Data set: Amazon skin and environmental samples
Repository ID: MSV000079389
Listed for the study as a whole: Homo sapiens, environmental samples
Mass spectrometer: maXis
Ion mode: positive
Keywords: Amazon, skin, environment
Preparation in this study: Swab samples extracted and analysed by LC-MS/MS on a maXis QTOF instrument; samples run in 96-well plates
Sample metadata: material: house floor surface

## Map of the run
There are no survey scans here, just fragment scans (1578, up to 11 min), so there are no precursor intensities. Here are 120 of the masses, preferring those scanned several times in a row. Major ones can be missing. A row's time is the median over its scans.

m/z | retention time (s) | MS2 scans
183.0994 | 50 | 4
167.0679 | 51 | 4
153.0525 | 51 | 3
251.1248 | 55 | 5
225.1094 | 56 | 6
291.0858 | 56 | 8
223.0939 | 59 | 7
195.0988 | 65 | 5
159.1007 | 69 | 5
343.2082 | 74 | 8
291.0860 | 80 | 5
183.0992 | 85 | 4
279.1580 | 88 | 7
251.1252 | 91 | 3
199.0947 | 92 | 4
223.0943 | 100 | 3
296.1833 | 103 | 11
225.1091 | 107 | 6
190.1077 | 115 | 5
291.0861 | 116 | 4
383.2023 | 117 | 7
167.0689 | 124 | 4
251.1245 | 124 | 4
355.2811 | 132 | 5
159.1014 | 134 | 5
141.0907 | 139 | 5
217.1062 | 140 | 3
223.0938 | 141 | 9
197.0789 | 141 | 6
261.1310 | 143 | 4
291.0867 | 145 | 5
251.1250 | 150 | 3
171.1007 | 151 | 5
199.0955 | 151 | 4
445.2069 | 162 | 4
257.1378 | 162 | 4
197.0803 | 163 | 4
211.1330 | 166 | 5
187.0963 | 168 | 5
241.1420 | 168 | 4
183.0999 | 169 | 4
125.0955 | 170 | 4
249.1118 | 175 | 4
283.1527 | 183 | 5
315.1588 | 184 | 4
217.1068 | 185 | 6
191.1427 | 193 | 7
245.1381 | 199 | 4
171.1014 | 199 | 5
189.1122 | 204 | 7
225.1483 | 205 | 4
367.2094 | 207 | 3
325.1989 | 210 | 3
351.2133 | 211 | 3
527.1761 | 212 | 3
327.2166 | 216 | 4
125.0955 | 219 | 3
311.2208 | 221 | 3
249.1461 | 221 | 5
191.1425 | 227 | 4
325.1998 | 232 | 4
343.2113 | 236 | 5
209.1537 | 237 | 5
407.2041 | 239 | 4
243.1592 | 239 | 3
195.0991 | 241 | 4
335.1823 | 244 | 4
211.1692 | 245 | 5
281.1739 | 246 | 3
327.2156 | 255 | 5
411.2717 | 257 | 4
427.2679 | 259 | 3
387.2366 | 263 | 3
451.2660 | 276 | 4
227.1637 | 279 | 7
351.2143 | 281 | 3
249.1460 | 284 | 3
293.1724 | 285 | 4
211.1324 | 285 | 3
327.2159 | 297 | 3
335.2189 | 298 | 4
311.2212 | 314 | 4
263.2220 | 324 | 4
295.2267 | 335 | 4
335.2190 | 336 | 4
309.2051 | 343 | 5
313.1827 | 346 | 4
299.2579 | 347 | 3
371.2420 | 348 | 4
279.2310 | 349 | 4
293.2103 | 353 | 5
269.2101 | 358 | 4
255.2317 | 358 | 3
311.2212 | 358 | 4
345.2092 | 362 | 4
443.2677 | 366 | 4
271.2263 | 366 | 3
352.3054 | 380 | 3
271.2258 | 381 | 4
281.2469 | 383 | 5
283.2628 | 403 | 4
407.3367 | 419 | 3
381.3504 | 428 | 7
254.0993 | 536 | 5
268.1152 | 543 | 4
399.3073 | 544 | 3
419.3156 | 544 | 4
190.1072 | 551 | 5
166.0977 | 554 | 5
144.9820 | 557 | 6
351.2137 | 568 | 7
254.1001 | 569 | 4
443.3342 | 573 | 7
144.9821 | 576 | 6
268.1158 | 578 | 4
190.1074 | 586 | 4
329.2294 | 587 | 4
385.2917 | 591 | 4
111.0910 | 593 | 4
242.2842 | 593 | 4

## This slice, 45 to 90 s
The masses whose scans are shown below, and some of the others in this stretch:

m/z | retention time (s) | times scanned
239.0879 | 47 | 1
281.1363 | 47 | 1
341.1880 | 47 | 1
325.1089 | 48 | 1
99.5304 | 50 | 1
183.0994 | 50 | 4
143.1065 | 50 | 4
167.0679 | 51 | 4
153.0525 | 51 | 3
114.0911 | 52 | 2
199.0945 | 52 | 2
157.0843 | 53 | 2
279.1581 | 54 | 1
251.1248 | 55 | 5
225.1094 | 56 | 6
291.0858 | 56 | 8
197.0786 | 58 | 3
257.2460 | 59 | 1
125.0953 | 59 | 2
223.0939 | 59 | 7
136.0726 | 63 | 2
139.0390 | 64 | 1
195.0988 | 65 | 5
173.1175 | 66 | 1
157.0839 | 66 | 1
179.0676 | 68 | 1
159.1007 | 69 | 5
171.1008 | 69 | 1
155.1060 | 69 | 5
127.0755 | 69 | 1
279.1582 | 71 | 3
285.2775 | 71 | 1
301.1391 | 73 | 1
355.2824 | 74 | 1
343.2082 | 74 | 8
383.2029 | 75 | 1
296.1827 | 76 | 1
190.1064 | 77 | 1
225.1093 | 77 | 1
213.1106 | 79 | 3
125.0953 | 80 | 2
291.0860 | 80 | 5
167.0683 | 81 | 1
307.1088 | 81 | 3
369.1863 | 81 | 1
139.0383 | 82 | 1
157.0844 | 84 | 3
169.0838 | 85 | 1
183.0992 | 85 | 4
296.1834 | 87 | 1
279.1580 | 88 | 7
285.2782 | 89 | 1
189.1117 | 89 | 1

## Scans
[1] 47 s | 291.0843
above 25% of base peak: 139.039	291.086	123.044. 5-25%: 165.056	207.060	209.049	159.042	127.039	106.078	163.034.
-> Mass differences fit C5H8O4 to 159.042. By mass alone: 139.039 C7H7O3+. No formula scored well. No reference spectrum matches.

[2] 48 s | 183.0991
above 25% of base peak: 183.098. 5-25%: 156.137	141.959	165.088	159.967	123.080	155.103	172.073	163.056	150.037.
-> Tentative composition C6H11N6O+. A better scan would help confirm this.

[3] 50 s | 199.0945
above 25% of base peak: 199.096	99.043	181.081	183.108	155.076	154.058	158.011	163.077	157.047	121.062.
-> Mass differences fit C3H6 to 157.047. No formula scored well. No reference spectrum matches.

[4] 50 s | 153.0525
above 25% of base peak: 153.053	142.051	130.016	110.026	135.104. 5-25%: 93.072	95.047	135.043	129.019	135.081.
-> Likely formula C6H10O3 ([M+Na]+, ion C6H10NaO3+). Some main peaks are unassigned, so the spectrum may be mixed.

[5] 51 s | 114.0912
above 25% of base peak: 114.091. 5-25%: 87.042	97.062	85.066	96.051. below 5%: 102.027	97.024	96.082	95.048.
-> Composition C6H12NO+; not identified further. A better scan would help confirm this.

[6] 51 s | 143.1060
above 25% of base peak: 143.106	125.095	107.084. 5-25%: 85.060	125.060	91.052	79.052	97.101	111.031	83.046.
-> Tentative composition C8H15O2+.

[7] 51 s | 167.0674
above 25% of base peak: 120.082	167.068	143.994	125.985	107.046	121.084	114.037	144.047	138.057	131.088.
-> Mass differences fit C2H4O2 to 107.046. No formula scored well. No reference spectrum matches.

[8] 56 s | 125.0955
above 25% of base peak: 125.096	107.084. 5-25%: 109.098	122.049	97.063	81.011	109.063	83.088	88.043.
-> Tentative composition C8H13O+. A better scan would help confirm this.

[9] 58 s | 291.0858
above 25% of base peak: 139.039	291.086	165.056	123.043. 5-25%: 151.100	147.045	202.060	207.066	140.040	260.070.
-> Composition C15H15O6+; not identified further. Likely class: Flavonoids.
Fragment ions: 291.086 precursor | 207.066 C11H11O4+ | 147.045 C9H7O2+ | 139.039 C7H7O3+ | 123.043 C7H7O2+
Chance of each structure for C15H14O6 [M+H]+: 29% epicatechin, Oc1cc(O)c2c(c1)OC(c1ccc(O)c(O)c1)C(O)C2 | 71% other

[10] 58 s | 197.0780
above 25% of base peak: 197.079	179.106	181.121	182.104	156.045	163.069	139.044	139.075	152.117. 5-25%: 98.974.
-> Tentative composition C8H14NaO4+. The call may need more than this one scan. Some main peaks are unassigned, so the spectrum may be mixed.

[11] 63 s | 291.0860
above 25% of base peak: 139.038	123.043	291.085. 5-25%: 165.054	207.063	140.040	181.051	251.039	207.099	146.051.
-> Composition C15H15O6+; not identified further.
Fragment ions: 291.085 precursor | 181.051 C9H9O4+ | 165.054 C9H9O3+ | 139.038 C7H7O3+ | 123.043 C7H7O2+
Chance of each structure for C15H14O6 [M+H]+: 32% epicatechin, Oc1cc(O)c2c(c1)OC(c1ccc(O)c(O)c1)C(O)C2 | 5% 3`,4,4`,5,7-Pentahydroxyflavan, Oc1cc(O)c2c(c1)OC(c1ccc(O)c(O)c1)CC2O | 3% Robinetinidol, Oc1ccc2c(c1)OC(c1cc(O)c(O)c(O)c1)C(O)C2 | 60% other

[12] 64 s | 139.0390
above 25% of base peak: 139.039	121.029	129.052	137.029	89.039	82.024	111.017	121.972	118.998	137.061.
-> Likely formula C7H6O3 ([M+H]+, ion C7H7O3+). Some main peaks are unassigned, so the spectrum may be mixed.

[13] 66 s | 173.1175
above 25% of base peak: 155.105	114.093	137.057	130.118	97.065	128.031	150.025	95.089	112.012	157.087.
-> Composition C9H17O3+; not identified further. Some main peaks are unassigned, so the spectrum may be mixed.

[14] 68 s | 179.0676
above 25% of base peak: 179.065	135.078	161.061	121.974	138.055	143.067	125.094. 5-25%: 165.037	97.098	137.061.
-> Mass differences fit CO2 to 135.078. No formula scored well. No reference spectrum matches.

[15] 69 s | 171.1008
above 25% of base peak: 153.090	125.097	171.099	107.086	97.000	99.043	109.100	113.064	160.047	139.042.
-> Mass differences fit H2O to 153.090, CH2O2 + H2O to 107.086. By mass alone: 107.086 C8H11+. No formula scored well. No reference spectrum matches.

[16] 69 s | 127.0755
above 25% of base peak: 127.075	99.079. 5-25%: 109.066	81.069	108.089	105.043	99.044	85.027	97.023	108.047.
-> Tentative composition C7H11O2+. A better scan would help confirm this.

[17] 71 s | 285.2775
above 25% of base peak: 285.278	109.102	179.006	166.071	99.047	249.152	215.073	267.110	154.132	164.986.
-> Tentative composition C18H37O2+. A better scan would help confirm this. Some main peaks are unassigned, so the spectrum may be mixed.

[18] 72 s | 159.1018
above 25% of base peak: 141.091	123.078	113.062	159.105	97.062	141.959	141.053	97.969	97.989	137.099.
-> Composition C8H15O3+; not identified further. Some main peaks are unassigned, so the spectrum may be mixed.

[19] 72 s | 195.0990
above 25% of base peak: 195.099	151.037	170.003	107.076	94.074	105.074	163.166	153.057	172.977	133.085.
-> Tentative composition C9H16NaO3+. This ion alone may not settle the call. Some main peaks are unassigned, so the spectrum may be mixed.

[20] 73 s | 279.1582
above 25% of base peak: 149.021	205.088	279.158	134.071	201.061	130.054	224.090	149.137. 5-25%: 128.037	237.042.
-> Composition C16H23O4+; not identified further. A better scan would help confirm this. Some main peaks are unassigned, so the spectrum may be mixed.

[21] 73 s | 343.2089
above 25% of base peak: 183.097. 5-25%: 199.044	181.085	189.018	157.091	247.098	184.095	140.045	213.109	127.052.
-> Tentative composition C16H32NaO6+. A better scan would help confirm this. Some main peaks are unassigned, so the spectrum may be mixed.

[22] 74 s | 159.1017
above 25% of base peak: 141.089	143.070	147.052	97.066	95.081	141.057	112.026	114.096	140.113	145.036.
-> Composition C8H15O3+; not identified further. Some main peaks are unassigned, so the spectrum may be mixed.

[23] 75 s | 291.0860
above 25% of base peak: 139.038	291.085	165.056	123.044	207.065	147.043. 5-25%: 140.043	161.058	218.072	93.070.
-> Composition C15H15O6+; not identified further.

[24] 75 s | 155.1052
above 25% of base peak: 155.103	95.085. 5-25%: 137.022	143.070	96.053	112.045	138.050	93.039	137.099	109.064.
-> Mass differences fit C2H6O to 109.064, C2H4O2 to 95.085. By mass alone: 95.085 C7H11+. No formula scored well. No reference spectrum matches.

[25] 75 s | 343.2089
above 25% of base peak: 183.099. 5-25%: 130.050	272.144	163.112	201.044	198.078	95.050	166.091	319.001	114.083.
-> Tentative composition C16H32NaO6+. A better scan would help confirm this. Some main peaks are unassigned, so the spectrum may be mixed.

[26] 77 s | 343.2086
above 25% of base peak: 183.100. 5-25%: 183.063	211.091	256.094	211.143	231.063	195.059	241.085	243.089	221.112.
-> Tentative composition C16H32NaO6+. A better scan would help confirm this. Some main peaks are unassigned, so the spectrum may be mixed.

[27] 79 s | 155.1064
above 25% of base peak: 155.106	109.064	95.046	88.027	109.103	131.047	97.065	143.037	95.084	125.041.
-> Composition C9H15O2+; not identified further. Some main peaks are unassigned, so the spectrum may be mixed.

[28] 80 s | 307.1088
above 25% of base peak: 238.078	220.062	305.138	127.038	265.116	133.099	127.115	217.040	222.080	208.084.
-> No formula scored well. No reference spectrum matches.

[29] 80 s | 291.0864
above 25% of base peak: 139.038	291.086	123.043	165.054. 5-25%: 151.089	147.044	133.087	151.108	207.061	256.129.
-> [M+H]+ of C15H14O6; a weak lead is epicatechin, Oc1cc(O)c2c(c1)OC(c1ccc(O)c(O)c1)C(O)C2 or something close to it.

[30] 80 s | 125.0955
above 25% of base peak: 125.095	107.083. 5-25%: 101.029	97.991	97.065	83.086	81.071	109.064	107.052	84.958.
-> Likely formula C8H12O ([M+H]+, ion C8H13O+).

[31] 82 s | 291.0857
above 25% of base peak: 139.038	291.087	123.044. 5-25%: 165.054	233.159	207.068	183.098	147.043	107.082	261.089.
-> Composition C15H15O6+; not identified further.

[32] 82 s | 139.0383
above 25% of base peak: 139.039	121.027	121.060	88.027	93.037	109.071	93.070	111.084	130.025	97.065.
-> Tentative composition C7H7O3+. A better scan would help confirm this. Some main peaks are unassigned, so the spectrum may be mixed.

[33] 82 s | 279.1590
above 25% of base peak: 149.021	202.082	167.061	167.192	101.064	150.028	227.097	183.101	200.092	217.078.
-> Tentative composition C16H23O4+. Some main peaks are unassigned, so the spectrum may be mixed.

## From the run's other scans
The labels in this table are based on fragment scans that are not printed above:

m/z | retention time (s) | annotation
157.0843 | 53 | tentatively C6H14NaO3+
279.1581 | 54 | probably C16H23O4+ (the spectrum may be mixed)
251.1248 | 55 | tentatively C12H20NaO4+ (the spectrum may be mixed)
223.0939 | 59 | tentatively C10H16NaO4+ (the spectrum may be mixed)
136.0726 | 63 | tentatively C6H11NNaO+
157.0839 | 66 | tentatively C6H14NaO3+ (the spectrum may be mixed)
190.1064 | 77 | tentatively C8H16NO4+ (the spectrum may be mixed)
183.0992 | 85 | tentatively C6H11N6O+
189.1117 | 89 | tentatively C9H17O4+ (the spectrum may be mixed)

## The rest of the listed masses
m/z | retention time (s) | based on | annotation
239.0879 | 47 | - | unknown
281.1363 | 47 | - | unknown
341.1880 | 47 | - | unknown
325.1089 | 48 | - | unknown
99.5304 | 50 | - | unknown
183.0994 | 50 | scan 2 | tentatively C6H11N6O+
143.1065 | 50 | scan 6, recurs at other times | tentatively C8H15O2+ (perhaps background, or a peak's tail)
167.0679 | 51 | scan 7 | unknown
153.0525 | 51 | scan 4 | probably C6H10O3 [M+Na]+ (the spectrum may be mixed)
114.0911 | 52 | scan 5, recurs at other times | probably C6H12NO+ (perhaps background, or a peak's tail)
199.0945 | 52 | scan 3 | unknown
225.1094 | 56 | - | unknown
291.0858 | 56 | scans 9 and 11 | C15H15O6+
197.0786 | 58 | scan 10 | tentatively C8H14NaO4+ (the spectrum may be mixed)
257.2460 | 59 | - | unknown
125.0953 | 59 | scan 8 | tentatively C8H13O+
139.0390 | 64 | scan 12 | probably C7H6O3 [M+H]+ (the spectrum may be mixed)
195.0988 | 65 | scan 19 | tentatively C9H16NaO3+ (the spectrum may be mixed)
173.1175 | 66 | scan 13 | probably C9H17O3+ (the spectrum may be mixed)
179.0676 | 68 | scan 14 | unknown
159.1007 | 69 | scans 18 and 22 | probably C8H15O3+ (the spectrum may be mixed)
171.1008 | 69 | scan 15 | unknown
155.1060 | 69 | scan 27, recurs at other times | probably C9H15O2+ (the spectrum may be mixed) (perhaps background, or a peak's tail)
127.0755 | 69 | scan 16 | tentatively C7H11O2+
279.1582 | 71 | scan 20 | probably C16H23O4+ (the spectrum may be mixed)
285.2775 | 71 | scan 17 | tentatively C18H37O2+ (the spectrum may be mixed)
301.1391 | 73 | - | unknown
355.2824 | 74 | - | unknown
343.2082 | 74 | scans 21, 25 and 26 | tentatively C16H32NaO6+ (the spectrum may be mixed)
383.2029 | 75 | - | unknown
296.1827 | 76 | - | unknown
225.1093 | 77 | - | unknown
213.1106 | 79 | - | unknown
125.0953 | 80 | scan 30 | probably C8H12O [M+H]+
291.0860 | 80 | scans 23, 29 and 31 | tentatively epicatechin or an isomer, C15H14O6 [M+H]+
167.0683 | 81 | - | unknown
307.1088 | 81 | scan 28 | unknown
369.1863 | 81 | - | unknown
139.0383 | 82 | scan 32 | tentatively C7H7O3+ (the spectrum may be mixed)
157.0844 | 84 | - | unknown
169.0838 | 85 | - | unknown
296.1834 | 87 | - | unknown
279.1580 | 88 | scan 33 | tentatively C16H23O4+ (the spectrum may be mixed)
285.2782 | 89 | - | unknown